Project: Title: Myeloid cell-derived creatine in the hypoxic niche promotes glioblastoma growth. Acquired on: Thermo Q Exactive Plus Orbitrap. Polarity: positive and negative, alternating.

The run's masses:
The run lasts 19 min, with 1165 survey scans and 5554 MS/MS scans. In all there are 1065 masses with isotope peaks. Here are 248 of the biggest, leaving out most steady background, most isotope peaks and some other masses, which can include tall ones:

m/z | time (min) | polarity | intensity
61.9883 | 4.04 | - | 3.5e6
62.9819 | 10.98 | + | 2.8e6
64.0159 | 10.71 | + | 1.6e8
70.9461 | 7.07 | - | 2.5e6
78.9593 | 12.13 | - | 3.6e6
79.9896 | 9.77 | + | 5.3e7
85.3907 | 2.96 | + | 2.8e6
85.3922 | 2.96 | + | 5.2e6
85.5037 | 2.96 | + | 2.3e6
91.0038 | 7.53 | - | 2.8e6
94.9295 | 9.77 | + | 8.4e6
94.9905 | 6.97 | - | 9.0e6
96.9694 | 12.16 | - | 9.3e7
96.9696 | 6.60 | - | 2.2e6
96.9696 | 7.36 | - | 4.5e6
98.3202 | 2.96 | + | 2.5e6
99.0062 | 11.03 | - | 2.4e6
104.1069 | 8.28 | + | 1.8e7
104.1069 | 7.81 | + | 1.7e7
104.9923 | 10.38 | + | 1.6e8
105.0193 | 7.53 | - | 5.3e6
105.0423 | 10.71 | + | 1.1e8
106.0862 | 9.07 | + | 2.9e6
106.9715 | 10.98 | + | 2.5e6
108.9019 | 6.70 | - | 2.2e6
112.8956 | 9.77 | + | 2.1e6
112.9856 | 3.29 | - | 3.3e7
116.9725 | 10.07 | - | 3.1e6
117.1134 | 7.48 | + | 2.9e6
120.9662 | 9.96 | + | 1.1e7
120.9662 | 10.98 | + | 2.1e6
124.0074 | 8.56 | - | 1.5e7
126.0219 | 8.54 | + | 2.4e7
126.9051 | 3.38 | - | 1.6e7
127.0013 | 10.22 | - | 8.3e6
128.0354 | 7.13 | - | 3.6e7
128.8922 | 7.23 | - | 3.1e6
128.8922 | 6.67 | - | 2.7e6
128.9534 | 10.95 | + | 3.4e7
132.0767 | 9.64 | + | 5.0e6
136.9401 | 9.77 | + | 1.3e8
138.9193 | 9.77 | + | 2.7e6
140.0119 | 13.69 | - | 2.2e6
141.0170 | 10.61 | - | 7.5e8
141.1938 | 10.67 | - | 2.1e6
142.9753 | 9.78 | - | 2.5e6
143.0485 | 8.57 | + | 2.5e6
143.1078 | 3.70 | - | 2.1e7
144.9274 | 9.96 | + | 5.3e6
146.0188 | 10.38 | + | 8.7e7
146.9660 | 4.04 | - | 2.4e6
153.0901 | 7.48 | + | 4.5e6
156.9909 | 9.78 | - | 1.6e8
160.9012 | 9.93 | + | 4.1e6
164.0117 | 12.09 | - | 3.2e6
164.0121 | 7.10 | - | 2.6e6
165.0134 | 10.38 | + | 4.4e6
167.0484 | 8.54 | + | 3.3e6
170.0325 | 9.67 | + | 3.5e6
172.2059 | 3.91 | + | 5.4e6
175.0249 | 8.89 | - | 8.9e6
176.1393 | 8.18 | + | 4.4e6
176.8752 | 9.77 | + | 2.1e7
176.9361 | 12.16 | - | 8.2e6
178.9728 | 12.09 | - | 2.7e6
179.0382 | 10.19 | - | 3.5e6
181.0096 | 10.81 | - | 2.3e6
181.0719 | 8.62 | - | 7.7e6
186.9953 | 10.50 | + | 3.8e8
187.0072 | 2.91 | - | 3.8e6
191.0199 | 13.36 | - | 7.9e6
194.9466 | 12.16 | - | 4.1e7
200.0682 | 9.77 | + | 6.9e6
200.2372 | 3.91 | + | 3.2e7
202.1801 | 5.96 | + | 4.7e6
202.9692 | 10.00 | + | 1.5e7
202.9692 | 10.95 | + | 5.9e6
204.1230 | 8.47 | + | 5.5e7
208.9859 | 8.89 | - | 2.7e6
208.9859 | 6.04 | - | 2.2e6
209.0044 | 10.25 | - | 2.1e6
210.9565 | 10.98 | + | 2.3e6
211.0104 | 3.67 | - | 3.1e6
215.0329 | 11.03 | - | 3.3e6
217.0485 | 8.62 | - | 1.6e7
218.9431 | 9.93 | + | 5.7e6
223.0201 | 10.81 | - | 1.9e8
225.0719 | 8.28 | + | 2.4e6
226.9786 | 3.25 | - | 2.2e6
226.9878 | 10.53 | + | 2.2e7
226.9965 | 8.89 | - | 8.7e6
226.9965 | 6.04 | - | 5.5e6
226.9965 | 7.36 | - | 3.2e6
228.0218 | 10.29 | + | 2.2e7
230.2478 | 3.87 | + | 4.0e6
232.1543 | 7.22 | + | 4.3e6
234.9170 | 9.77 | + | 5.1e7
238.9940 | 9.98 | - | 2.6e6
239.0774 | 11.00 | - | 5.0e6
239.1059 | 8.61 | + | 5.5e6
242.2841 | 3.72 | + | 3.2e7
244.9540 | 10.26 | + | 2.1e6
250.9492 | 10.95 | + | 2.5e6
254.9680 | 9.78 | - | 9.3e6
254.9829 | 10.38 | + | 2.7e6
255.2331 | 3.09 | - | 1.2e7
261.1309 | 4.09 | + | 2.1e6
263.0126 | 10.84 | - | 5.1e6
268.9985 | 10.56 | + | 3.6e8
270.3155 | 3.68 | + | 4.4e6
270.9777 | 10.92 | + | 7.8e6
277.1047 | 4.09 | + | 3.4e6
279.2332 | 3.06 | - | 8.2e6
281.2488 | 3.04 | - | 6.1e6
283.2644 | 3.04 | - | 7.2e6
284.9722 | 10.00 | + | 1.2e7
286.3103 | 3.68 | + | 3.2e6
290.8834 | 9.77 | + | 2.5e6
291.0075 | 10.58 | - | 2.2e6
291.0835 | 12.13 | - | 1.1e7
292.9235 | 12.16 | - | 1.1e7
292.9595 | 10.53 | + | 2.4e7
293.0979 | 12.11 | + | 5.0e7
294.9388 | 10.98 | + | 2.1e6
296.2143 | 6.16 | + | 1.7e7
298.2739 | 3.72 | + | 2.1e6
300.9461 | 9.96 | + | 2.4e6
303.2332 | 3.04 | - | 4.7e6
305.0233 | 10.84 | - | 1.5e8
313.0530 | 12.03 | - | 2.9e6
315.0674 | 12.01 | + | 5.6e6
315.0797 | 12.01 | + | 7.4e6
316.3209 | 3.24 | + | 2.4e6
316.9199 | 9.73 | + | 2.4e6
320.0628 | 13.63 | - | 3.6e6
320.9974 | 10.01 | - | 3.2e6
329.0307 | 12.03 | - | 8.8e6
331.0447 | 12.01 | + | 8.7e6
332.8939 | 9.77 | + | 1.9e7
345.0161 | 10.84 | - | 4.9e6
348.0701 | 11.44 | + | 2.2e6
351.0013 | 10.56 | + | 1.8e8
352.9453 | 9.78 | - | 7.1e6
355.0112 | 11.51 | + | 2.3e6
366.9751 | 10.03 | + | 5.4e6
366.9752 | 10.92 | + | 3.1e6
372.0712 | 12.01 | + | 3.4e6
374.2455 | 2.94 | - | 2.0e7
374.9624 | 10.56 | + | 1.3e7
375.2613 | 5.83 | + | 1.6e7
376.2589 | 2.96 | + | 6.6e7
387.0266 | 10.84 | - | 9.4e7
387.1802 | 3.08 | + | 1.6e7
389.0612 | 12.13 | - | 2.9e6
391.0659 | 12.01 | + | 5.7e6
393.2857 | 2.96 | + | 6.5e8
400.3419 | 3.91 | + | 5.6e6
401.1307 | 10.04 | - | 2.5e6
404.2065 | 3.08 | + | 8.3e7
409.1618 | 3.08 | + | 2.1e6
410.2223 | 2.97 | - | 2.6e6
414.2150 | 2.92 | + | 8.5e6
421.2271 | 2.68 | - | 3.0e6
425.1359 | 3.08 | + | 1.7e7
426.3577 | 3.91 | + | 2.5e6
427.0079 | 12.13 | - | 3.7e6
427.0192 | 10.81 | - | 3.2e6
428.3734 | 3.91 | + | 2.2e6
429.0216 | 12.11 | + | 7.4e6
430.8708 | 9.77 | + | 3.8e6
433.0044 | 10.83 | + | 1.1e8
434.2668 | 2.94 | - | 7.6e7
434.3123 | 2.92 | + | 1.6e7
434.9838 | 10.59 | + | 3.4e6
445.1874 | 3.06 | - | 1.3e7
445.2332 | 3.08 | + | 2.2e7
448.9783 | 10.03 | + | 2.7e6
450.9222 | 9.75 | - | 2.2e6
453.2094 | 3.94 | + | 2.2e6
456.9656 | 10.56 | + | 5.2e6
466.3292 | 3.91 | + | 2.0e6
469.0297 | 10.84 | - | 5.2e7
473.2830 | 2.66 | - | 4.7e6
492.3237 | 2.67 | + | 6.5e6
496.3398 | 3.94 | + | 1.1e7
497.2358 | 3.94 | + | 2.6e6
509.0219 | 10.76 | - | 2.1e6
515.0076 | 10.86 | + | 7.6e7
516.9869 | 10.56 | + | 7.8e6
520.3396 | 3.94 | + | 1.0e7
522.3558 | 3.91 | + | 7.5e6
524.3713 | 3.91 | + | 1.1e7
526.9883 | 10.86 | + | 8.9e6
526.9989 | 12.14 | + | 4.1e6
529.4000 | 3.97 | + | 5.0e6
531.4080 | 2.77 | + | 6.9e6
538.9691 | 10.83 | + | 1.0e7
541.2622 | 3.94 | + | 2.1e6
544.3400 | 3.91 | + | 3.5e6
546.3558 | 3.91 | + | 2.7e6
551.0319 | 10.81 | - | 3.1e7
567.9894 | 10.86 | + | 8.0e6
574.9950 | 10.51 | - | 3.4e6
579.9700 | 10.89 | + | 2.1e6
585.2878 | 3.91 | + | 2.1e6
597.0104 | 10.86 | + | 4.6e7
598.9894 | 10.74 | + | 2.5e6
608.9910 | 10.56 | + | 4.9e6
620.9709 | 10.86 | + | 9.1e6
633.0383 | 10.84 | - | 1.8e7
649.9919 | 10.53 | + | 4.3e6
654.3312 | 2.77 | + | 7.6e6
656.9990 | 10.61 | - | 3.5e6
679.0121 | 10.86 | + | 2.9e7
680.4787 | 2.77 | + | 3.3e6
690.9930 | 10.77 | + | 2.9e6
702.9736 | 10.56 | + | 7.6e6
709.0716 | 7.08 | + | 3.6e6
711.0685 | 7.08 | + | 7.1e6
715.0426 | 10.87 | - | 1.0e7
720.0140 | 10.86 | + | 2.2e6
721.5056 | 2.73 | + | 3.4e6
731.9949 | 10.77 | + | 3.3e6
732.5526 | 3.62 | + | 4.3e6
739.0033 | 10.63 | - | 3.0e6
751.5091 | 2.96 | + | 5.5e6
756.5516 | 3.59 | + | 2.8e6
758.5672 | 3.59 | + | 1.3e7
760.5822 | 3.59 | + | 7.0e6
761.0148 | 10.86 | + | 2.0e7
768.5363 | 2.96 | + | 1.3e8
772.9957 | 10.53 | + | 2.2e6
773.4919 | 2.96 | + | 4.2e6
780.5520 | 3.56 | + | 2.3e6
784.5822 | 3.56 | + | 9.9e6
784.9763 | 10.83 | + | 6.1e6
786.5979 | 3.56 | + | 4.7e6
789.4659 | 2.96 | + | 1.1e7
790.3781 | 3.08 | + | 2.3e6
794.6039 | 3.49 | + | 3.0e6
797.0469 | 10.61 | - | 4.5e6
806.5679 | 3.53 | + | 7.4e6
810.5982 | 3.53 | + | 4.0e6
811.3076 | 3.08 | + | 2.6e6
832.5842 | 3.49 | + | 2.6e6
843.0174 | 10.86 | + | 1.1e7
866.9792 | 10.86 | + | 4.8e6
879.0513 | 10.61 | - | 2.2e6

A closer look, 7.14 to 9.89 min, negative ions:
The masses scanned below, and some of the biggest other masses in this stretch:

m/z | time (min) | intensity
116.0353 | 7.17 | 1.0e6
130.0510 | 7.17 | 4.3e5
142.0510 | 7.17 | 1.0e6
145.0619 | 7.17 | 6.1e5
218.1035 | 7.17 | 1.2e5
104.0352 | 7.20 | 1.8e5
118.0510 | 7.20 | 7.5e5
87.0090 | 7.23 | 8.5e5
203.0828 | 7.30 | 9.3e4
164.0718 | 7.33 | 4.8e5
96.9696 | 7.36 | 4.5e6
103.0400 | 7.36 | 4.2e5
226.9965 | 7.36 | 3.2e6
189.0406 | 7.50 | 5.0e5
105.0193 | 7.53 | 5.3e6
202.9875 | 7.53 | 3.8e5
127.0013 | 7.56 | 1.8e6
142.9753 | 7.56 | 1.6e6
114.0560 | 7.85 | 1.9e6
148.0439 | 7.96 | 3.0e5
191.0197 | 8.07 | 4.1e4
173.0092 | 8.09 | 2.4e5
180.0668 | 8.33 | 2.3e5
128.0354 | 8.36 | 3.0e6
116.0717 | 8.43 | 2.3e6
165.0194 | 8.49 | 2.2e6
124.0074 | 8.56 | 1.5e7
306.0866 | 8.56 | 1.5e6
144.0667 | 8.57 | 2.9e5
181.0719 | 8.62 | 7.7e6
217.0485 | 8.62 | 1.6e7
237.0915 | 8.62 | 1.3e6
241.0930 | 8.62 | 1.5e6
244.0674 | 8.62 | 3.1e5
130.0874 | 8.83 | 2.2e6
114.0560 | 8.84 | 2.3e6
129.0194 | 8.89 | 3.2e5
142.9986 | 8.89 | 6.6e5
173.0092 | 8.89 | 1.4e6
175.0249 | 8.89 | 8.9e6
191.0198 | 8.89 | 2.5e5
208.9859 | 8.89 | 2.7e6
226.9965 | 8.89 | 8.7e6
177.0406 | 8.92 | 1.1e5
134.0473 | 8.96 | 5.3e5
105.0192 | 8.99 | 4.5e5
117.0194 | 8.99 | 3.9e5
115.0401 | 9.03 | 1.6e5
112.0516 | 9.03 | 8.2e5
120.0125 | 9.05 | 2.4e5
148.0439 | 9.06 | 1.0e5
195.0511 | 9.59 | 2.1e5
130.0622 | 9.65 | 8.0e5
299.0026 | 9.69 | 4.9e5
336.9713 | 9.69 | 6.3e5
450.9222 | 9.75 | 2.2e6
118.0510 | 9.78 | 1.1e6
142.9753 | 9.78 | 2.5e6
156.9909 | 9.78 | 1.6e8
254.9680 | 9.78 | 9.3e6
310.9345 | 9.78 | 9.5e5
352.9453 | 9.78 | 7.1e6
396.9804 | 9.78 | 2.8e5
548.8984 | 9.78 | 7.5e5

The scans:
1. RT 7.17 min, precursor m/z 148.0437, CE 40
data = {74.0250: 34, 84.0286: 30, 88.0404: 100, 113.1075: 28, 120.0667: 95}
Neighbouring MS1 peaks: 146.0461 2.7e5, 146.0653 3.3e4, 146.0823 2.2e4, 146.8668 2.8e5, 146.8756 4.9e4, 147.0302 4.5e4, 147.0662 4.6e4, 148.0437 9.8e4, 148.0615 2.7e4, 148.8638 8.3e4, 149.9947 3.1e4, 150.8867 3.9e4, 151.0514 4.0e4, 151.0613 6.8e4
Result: Ion C5H10NO2S-, likely [M-H]- of C5H11NO2S; structure open. Some main peaks are unassigned, so the spectrum may be mixed.

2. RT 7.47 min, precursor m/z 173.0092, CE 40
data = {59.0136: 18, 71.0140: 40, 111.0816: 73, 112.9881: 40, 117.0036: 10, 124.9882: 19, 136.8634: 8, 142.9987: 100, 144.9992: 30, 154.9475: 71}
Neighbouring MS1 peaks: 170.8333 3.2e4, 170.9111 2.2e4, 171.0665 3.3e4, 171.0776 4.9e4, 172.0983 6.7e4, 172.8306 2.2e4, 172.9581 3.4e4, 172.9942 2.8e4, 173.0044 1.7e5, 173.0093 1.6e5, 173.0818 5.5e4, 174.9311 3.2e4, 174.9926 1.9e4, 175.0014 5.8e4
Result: The ion is C6H5O6-. Confidence 1.00. Class: Lactones.
Annotated peaks:
- 142.9987 C5H3O5- loss of CH2O
- 112.9881 C4HO4- loss of C2H4O2
- 71.0140 C3H3O2-
- 59.0136 C2H3O2-

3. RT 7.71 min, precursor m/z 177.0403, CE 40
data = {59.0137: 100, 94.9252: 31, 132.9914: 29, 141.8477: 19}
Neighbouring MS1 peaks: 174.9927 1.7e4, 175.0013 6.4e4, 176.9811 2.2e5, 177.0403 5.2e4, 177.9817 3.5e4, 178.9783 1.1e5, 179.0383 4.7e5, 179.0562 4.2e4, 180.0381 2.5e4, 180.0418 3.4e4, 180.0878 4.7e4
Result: The ion is C6H9O6-. Confidence 0.98.
Annotated peaks:
- 59.0137 C2H3O2-

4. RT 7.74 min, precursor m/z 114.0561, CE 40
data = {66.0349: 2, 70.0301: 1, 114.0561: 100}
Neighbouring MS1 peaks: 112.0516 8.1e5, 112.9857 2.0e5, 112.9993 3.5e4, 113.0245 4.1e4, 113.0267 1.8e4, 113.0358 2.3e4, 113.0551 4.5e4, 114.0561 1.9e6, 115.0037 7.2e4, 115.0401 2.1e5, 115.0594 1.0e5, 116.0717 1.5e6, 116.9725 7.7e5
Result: Ion C5H8NO2-, likely [M-H]- of C5H9NO2; structure open. Confidence 0.87.
Annotated peaks:
- 114.0561 precursor
- 70.0301 C3H4NO- loss of C2H4O
- 66.0349 C4H4N- loss of CH4O2

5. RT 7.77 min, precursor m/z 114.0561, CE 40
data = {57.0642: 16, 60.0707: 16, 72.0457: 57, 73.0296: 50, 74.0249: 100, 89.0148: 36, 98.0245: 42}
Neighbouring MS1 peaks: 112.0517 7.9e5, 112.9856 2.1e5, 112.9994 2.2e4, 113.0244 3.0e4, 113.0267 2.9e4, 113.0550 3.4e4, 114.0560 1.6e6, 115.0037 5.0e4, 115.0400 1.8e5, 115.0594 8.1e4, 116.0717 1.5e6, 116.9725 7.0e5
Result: Ion C5H8NO2-, likely [M-H]- of C5H9NO2; structure open. Confidence 0.88.
Possible structures for C5H9NO2 [M-H]- (probability):
- 0.06 N-Methyldiacetamide, CC(=O)N(C)C(C)=O
- 0.06 2-(prop-1-en-2-ylamino)acetic acid, C=C(C)NCC(=O)O
- 0.03 N-hydroxy-N-prop-1-en-2-ylacetamide, C=C(C)N(O)C(C)=O
- 0.03 N-(2-oxopropyl)acetamide, CC(=O)CNC(C)=O
- 0.82 not listed
Annotated peaks:
- 98.0245 C4H4NO2- loss of CH4
- 74.0249 C2H4NO2- loss of C3H4
- 73.0296 C3H5O2- loss of C2H3N
- 72.0457 C3H6NO- loss of C2H2O

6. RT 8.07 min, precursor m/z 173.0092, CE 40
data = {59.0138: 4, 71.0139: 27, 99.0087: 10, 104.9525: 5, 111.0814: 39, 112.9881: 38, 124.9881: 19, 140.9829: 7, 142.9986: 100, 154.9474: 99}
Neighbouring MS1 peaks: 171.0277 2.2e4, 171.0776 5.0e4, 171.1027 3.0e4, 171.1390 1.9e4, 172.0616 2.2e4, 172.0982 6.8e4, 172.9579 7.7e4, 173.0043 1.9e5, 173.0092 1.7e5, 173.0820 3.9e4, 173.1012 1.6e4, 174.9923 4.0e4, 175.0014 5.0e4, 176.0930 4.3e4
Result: The ion is C6H5O6-. Confidence 1.00. Class: Lactones.
Annotated peaks:
- 142.9986 C5H3O5- loss of CH2O
- 112.9881 C4HO4- loss of C2H4O2
- 99.0087 C4H3O3- loss of C2H2O3
- 71.0139 C3H3O2-

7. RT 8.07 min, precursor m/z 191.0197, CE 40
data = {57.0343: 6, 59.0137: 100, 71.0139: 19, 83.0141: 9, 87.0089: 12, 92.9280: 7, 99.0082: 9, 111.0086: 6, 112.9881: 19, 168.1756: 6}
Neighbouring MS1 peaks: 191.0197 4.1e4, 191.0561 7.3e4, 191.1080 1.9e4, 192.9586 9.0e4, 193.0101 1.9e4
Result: The ion is C6H7O7-. Confidence 1.00.
Annotated peaks:
- 112.9881 C4HO4- loss of C2H6O3
- 111.0086 C5H3O3- loss of CH4O4
- 99.0082 C4H3O3- loss of C2H4O4
- 87.0089 C3H3O3-
- 83.0141 C4H3O2-
- 71.0139 C3H3O2-
- 59.0137 C2H3O2-
- 57.0343 C3H5O-

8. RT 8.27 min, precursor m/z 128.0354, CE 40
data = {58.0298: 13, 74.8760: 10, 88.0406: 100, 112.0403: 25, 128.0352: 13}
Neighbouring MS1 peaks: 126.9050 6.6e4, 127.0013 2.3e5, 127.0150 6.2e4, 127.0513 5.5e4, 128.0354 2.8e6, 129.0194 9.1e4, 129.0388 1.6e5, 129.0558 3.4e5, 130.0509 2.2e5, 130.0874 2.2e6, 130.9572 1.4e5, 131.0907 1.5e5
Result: The ion is C5H6NO3-. Confidence 0.99.
Annotated peaks:
- 128.0352 precursor
- 58.0298 C2H4NO- loss of C3H2O2

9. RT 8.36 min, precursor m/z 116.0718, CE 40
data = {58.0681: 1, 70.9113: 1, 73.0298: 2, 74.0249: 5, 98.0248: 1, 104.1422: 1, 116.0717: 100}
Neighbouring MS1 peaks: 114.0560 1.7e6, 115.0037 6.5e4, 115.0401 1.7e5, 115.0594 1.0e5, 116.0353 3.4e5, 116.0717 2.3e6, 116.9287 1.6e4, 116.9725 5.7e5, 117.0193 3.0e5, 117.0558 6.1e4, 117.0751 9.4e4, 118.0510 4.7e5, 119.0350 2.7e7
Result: The ion is C5H10NO2-. A better scan would help confirm this. Confidence 0.98.
Annotated peaks:
- 116.0717 precursor
- 74.0249 C2H4NO2- loss of C3H6
- 73.0298 C3H5O2- loss of C2H5N

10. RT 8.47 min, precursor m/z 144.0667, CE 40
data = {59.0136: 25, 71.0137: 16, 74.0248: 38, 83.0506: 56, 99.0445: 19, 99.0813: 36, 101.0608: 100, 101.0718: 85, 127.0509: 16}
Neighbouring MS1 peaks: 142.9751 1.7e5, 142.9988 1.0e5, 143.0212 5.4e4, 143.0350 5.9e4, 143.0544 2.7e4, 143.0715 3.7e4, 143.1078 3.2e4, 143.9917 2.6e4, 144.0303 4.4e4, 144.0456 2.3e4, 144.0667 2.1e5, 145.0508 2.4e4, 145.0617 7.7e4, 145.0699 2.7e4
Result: Ion C6H10NO3-, likely [M-H]- of C6H11NO3; structure open. Confidence 0.90.
Annotated peaks:
- 101.0608 C5H9O2- loss of HNCO
- 99.0445 C5H7O2- loss of CH3NO
- 83.0506 C5H7O- loss of CH3NO2
- 74.0248 C2H4NO2- loss of C4H6O
- 71.0137 C3H3O2- loss of C3H7NO
- 59.0136 C2H3O2- loss of C4H7NO

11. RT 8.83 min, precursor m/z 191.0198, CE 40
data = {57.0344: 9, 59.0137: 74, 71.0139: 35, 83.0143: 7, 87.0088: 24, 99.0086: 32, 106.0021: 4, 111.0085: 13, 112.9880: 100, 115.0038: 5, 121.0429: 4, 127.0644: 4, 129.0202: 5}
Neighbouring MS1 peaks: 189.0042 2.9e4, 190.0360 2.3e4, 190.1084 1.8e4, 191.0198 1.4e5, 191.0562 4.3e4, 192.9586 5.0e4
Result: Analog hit: Glucono-1,5-lactone | O=C1OC(CO)C(O)C(O)C1O | [M-H]- | delta +13.9793 | +O -H2. Likely C6H8O7, observed as [M-H]-. The formula is firmer than the structure.
Annotated peaks:
- 115.0038 C4H3O4- loss of C2H4O3
- 112.9880 C4HO4- loss of C2H6O3
- 111.0085 C5H3O3- loss of CH4O4
- 99.0086 C4H3O3- loss of C2H4O4
- 87.0088 C3H3O3-
- 83.0143 C4H3O2-
- 71.0139 C3H3O2-
- 59.0137 C2H3O2-
- 57.0344 C3H5O-

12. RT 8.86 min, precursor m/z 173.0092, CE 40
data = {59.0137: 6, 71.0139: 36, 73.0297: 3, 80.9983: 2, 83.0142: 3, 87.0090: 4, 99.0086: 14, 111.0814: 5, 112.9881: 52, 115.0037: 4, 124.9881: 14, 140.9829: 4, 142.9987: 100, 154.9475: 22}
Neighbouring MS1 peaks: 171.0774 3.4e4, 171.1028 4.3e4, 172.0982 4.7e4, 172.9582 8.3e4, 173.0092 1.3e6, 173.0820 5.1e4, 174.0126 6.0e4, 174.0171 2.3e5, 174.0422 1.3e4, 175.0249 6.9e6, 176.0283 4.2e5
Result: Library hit: Dehydroascorbic acid; C6H6O6; [M-H]-; O=C1OC(C(O)CO)C(=O)C1=O. Stereochemistry is not determined.
Annotated peaks:
- 142.9987 C5H3O5- loss of CH2O
- 115.0037 C4H3O4- loss of C2H2O2
- 112.9881 C4HO4- loss of C2H4O2
- 99.0086 C4H3O3- loss of C2H2O3
- 87.0090 C3H3O3- loss of C3H2O3
- 83.0142 C4H3O2- loss of C2H2O4
- 73.0297 C3H5O2- loss of C3O4
- 71.0139 C3H3O2-
- 59.0137 C2H3O2- acetate or sugar cross-ring ion

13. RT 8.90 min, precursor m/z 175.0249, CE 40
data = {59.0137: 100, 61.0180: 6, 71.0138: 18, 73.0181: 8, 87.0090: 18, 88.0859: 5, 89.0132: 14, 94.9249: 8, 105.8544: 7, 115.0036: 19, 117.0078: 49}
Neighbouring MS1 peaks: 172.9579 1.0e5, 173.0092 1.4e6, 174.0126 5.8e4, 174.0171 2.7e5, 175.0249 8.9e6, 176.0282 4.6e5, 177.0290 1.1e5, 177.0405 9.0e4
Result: The ion is C6H7O6-. Confidence 1.00.
Annotated peaks:
- 115.0036 C4H3O4- loss of C2H4O2
- 87.0090 C3H3O3- loss of C3H4O3
- 71.0138 C3H3O2-
- 59.0137 C2H3O2-

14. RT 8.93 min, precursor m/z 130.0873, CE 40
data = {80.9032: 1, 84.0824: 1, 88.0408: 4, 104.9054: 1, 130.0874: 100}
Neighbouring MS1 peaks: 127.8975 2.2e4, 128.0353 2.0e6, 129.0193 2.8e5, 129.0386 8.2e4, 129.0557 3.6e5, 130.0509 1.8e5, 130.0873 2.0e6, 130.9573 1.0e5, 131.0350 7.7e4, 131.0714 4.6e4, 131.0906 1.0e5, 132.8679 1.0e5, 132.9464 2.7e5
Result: The ion is C6H12NO2-. Confidence 1.00.
Annotated peaks:
- 130.0874 precursor
- 88.0408 C3H6NO2- loss of C3H6
- 84.0824 C5H10N- loss of CH2O2

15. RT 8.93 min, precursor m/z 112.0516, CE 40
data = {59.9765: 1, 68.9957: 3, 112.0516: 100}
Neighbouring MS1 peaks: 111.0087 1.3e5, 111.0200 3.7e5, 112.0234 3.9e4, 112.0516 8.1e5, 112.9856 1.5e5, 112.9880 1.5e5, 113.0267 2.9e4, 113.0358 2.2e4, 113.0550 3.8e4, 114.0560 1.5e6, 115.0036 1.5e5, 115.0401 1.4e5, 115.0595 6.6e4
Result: The ion is C4H6N3O-. A better scan would help confirm this.

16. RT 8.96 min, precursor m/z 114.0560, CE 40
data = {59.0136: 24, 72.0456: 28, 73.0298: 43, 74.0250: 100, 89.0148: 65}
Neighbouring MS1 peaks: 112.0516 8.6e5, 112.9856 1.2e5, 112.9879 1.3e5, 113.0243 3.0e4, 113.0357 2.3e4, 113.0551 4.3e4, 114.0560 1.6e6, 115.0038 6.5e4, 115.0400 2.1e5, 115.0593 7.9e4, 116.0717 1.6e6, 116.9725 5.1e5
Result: Ion C5H8NO2-, likely [M-H]- of C5H9NO2; structure open. Confidence 0.89.
Possible structures for C5H9NO2 [M-H]- (probability):
- 0.06 N-Methyldiacetamide, CC(=O)N(C)C(C)=O
- 0.06 2-(prop-1-en-2-ylamino)acetic acid, C=C(C)NCC(=O)O
- 0.03 N-hydroxy-N-prop-1-en-2-ylacetamide, C=C(C)N(O)C(C)=O
- 0.03 N-(2-oxopropyl)acetamide, CC(=O)CNC(C)=O
- 0.82 not listed
Annotated peaks:
- 74.0250 C2H4NO2- loss of C3H4
- 73.0298 C3H5O2- loss of C2H3N
- 72.0456 C3H6NO- loss of C2H2O
- 59.0136 C2H3O2- loss of C3H5N

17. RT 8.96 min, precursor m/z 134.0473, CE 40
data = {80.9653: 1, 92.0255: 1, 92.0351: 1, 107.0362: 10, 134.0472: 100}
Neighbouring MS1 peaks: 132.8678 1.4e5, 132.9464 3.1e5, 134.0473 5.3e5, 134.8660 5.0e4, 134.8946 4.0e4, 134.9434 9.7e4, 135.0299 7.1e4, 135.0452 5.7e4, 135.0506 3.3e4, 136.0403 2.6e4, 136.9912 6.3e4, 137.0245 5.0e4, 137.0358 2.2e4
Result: The ion is C5H4N5-. Confidence 1.00.
Annotated peaks:
- 134.0472 precursor
- 107.0362 C4H3N4- loss of HCN
- 92.0255 C4H2N3- loss of CH2N2

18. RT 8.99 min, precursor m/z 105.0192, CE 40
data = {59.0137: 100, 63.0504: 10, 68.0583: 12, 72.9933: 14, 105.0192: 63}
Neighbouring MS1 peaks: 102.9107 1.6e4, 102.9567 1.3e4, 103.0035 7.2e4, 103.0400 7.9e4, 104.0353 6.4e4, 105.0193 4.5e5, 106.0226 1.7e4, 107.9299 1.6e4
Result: The ion is C3H5O4-. Confidence 1.00. Class: Organooxygen compounds.
Annotated peaks:
- 105.0192 precursor
- 72.9933 C2HO3- loss of CH4O
- 59.0137 C2H3O2- loss of CH2O2

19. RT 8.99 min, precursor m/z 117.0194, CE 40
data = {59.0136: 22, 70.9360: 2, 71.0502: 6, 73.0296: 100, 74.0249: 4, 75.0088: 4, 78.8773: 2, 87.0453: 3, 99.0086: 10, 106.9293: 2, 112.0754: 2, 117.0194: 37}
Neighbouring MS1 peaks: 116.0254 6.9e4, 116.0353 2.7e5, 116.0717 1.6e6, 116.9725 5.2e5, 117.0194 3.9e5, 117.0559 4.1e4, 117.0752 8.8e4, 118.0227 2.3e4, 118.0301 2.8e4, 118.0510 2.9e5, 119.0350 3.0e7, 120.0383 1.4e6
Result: The ion is C4H5O4-. Confidence 1.00.
Annotated peaks:
- 117.0194 precursor
- 99.0086 C4H3O3- loss of H2O
- 75.0088 C2H3O3- loss of C2H2O
- 73.0296 C3H5O2- loss of CO2
- 59.0136 C2H3O2- loss of C2H2O2

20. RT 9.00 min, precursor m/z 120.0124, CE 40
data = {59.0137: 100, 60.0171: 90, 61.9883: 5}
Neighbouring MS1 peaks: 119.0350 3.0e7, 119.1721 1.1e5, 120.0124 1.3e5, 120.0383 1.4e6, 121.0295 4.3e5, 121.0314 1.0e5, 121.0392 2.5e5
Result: Tentatively Cysteine, NC(CS)C(=O)O (C3H7NO2S, [M-H]-). Confidence 0.52. The spectrum may be mixed.
Possible structures for C3H7NO2S [M-H]- (probability):
- 0.52 Cysteine, NC(CS)C(=O)O
- 0.20 3-(sulfanylamino)propanoic acid, O=C(O)CCNS
- 0.09 3-nitropropane-1-thiol, O=[N+]([O-])CCCS
- 0.19 not listed
Annotated peaks:
- 59.0137 C2H3O2- loss of CH3NS

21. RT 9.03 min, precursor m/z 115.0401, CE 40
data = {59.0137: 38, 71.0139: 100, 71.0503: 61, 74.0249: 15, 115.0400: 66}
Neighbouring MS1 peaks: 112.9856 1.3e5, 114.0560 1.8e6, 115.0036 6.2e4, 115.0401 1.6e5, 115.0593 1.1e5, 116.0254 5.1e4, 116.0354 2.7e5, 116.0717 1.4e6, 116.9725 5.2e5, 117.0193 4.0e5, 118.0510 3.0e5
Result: Ion C5H7O3-, likely [M-H]- of C5H8O3; structure open. Confidence 0.97.
Possible structures for C5H8O3 [M-H]- (probability):
- 0.18 5-oxopentanoate, O=CCCCC(=O)O
- 0.82 not listed
Annotated peaks:
- 115.0400 precursor
- 71.0503 C4H7O- loss of CO2
- 71.0139 C3H3O2- loss of C2H4O
- 59.0137 C2H3O2- loss of C3H4O

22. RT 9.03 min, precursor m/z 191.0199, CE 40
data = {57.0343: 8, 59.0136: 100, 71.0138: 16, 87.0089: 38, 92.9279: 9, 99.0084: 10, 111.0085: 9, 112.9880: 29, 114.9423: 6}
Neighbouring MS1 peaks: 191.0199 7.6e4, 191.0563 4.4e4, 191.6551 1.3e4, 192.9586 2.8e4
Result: The ion is C6H7O7-. Confidence 1.00.
Annotated peaks:
- 112.9880 C4HO4- loss of C2H6O3
- 111.0085 C5H3O3- loss of CH4O4
- 99.0084 C4H3O3- loss of C2H4O4
- 87.0089 C3H3O3-
- 71.0138 C3H3O2-
- 59.0136 C2H3O2-
- 57.0343 C3H5O-

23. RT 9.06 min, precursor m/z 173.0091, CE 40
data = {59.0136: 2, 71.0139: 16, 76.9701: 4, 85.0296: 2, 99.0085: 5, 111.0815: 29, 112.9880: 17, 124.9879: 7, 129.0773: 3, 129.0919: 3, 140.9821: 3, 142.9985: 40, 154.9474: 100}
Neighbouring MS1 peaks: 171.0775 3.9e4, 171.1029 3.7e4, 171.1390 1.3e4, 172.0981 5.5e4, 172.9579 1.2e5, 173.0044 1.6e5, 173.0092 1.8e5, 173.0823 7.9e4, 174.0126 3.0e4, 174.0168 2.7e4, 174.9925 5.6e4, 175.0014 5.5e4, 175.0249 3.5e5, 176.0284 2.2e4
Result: The ion is C6H5O6-. Some main peaks are unassigned, so the spectrum may be mixed. The spectrum may be mixed.

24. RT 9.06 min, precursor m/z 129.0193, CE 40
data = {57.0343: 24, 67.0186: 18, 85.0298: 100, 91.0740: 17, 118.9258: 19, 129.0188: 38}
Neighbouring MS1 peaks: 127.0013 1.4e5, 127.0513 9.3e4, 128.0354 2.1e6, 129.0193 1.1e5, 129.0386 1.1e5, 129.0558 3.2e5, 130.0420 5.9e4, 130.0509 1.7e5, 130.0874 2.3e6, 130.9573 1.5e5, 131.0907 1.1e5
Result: Ion C5H5O4-, likely [M-H]- of C5H6O4; structure open. Confidence 0.92.
Possible structures for C5H6O4 [M-H]- (probability):
- 0.12 4,5-Dioxopentanoic acid, O=CC(=O)CCC(=O)O
- 0.07 2-ethyl-3-oxooxirane-2-carboxylic acid, CCC1(C(=O)O)OC1=O
- 0.81 not listed
Annotated peaks:
- 129.0188 precursor
- 85.0298 C4H5O2- loss of CO2
- 67.0186 C4H3O- loss of CH2O3
- 57.0343 C3H5O- loss of C2O3

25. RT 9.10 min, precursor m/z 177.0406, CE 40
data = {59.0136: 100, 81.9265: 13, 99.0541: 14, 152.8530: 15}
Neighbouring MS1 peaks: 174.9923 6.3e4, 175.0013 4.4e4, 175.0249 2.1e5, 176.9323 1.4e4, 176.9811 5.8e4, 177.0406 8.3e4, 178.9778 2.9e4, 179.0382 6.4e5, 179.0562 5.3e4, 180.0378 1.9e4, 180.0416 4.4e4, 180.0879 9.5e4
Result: The ion is C6H9O6-. Confidence 0.96.
Annotated peaks:
- 59.0136 C2H3O2-

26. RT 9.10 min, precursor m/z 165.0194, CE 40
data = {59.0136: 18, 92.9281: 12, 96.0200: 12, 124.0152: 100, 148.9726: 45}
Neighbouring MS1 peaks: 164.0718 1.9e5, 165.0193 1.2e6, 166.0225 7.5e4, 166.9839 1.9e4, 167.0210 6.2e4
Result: Best ion formula, uncertain: C8H5O4-.

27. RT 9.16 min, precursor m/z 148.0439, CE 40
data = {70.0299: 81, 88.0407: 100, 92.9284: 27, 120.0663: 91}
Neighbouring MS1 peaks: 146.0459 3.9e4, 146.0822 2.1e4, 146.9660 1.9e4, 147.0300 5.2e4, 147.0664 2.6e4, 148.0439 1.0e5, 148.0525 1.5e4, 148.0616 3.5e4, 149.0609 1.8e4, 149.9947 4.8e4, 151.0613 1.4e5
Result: Tentatively Methionine, CSCCC(N)C(=O)O or a related isomer (C5H11NO2S, [M-H]-). Confidence 0.61.
Possible structures for C5H11NO2S [M-H]- (probability):
- 0.30 Methionine, CSCCC(N)C(=O)O
- 0.70 not listed
Annotated peaks:
- 88.0407 C3H6NO2- loss of C2H4S
- 70.0299 C3H4NO- loss of C2H6OS

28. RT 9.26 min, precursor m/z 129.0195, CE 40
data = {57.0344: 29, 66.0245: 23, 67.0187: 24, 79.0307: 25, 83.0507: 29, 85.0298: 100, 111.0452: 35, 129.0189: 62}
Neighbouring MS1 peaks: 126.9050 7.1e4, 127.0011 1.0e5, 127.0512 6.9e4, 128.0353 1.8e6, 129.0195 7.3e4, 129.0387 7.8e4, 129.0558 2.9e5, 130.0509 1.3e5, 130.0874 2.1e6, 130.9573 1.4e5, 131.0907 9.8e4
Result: Ion C5H5O4-, likely [M-H]- of C5H6O4; structure open. Confidence 0.91.
Possible structures for C5H6O4 [M-H]- (probability):
- 0.07 CC(O)=CC(=O)C(=O)O
- 0.06 Citraconic acid, CC(=CC(=O)O)C(=O)O
- 0.03 2-(4-oxooxetan-2-yl)acetic acid, O=C(O)CC1CC(=O)O1
- 0.84 not listed
Annotated peaks:
- 129.0189 precursor
- 85.0298 C4H5O2- loss of CO2
- 67.0187 C4H3O- loss of CH2O3
- 57.0344 C3H5O- loss of C2O3

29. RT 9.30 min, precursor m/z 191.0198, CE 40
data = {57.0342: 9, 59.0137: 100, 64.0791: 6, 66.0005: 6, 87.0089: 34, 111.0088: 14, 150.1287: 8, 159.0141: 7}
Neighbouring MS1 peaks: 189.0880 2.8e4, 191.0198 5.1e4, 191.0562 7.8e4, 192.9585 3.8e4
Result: The ion is C6H7O7-. Confidence 1.00.
Annotated peaks:
- 111.0088 C5H3O3- loss of CH4O4
- 87.0089 C3H3O3-
- 59.0137 C2H3O2-
- 57.0342 C3H5O-

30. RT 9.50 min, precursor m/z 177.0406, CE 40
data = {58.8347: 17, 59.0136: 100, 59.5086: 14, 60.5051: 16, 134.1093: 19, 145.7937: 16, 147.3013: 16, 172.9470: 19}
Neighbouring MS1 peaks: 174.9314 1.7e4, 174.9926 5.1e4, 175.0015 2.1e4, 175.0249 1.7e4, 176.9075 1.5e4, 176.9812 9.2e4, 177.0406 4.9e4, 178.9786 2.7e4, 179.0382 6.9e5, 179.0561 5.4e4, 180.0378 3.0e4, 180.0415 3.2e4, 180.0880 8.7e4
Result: Best ion formula, uncertain: C6H9O6-. Some main peaks are unassigned, so the spectrum may be mixed. The spectrum may be mixed.

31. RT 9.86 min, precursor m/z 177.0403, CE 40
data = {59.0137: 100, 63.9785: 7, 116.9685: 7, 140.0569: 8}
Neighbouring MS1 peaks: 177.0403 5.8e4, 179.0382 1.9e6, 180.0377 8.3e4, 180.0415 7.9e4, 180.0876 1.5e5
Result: The ion is C6H9O6-. Confidence 0.98.
Annotated peaks:
- 59.0137 C2H3O2-

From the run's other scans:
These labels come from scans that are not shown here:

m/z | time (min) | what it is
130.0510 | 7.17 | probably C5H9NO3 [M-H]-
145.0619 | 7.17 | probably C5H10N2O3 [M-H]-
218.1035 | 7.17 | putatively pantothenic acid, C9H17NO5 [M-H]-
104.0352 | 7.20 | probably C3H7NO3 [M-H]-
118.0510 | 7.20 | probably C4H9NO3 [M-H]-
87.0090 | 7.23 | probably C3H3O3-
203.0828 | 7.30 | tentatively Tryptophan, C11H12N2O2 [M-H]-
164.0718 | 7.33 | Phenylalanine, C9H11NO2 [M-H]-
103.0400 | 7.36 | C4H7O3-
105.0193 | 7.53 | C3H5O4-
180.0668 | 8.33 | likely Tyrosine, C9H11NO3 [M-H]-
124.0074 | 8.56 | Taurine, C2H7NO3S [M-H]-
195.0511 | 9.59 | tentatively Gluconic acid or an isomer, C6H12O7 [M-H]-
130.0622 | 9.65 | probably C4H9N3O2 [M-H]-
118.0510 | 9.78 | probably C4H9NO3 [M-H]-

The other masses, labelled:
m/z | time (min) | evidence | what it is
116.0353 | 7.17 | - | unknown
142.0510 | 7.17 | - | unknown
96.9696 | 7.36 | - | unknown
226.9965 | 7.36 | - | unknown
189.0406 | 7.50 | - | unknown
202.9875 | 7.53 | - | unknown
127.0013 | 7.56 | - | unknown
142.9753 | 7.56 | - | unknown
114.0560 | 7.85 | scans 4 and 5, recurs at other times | probably C5H9NO2 [M-H]- (perhaps background, or a peak's tail)
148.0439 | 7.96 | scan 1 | probably C5H11NO2S [M-H]- (the spectrum may be mixed)
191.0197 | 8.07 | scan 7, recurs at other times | C6H7O7- (perhaps background, or a peak's tail)
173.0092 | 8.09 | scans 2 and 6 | C6H5O6-
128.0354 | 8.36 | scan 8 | C5H6NO3-
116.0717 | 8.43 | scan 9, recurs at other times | probably C5H10NO2- (perhaps background, or a peak's tail)
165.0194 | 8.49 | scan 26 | tentatively C8H5O4-
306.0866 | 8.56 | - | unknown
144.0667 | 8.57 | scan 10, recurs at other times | probably C6H11NO3 [M-H]- (perhaps background, or a peak's tail)
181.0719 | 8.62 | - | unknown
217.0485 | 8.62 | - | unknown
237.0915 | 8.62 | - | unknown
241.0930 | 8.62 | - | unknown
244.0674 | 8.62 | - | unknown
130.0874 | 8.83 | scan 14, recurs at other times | C6H12NO2- (perhaps background, or a peak's tail)
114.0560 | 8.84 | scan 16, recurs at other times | probably C5H9NO2 [M-H]- (perhaps background, or a peak's tail)
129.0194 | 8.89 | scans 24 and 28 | probably C5H6O4 [M-H]-
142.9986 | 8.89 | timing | probably an in-source fragment of the molecule that gives 173.0092 (putatively Dehydroascorbic acid)
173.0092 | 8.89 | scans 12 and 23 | putatively Dehydroascorbic acid, C6H6O6 [M-H]-
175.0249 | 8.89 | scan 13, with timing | probably [M+HCOO]- of the molecule that gives 129.0194 (C5H6O4)
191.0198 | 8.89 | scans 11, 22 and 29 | probably C6H8O7 [M-H]-
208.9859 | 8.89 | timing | probably [M+Cl]- of the molecule that gives 173.0092 (putatively Dehydroascorbic acid)
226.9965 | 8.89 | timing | probably [M+Cl]- of the molecule that gives 191.0198 (C6H8O7)
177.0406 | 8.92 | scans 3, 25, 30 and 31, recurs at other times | C6H9O6- (perhaps background, or a peak's tail)
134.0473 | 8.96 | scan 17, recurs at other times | C5H4N5- (perhaps background, or a peak's tail)
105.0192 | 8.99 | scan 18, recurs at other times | C3H5O4- (perhaps background, or a peak's tail)
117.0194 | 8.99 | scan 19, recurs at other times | C4H5O4- (perhaps background, or a peak's tail)
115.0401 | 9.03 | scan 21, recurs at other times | probably C5H8O3 [M-H]- (perhaps background, or a peak's tail)
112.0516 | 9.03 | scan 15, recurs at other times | probably C4H6N3O- (perhaps background, or a peak's tail)
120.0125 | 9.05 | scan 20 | tentatively Cysteine, C3H7NO2S [M-H]- (the spectrum may be mixed)
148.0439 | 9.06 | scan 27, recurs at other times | tentatively Methionine or an isomer, C5H11NO2S [M-H]- (perhaps background, or a peak's tail)
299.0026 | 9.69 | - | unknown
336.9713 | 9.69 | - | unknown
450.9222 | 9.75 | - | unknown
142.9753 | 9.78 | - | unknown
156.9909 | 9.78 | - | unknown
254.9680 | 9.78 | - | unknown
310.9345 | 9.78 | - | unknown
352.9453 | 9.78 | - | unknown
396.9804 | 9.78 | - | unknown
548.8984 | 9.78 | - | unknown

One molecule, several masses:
- At 8.89 min, 3 masses probably come from one molecule, putatively Dehydroascorbic acid (C6H6O6): 173.0092 [M-H]-, 208.9859 [M+Cl]- and 142.9986 fragment.
- At 8.89 min, 2 masses probably come from one molecule, C5H6O4: 129.0194 [M-H]- and 175.0249 [M+HCOO]-.
- At 8.89 min, 2 masses probably come from one molecule, C6H8O7: 191.0198 [M-H]- and 226.9965 [M+Cl]-.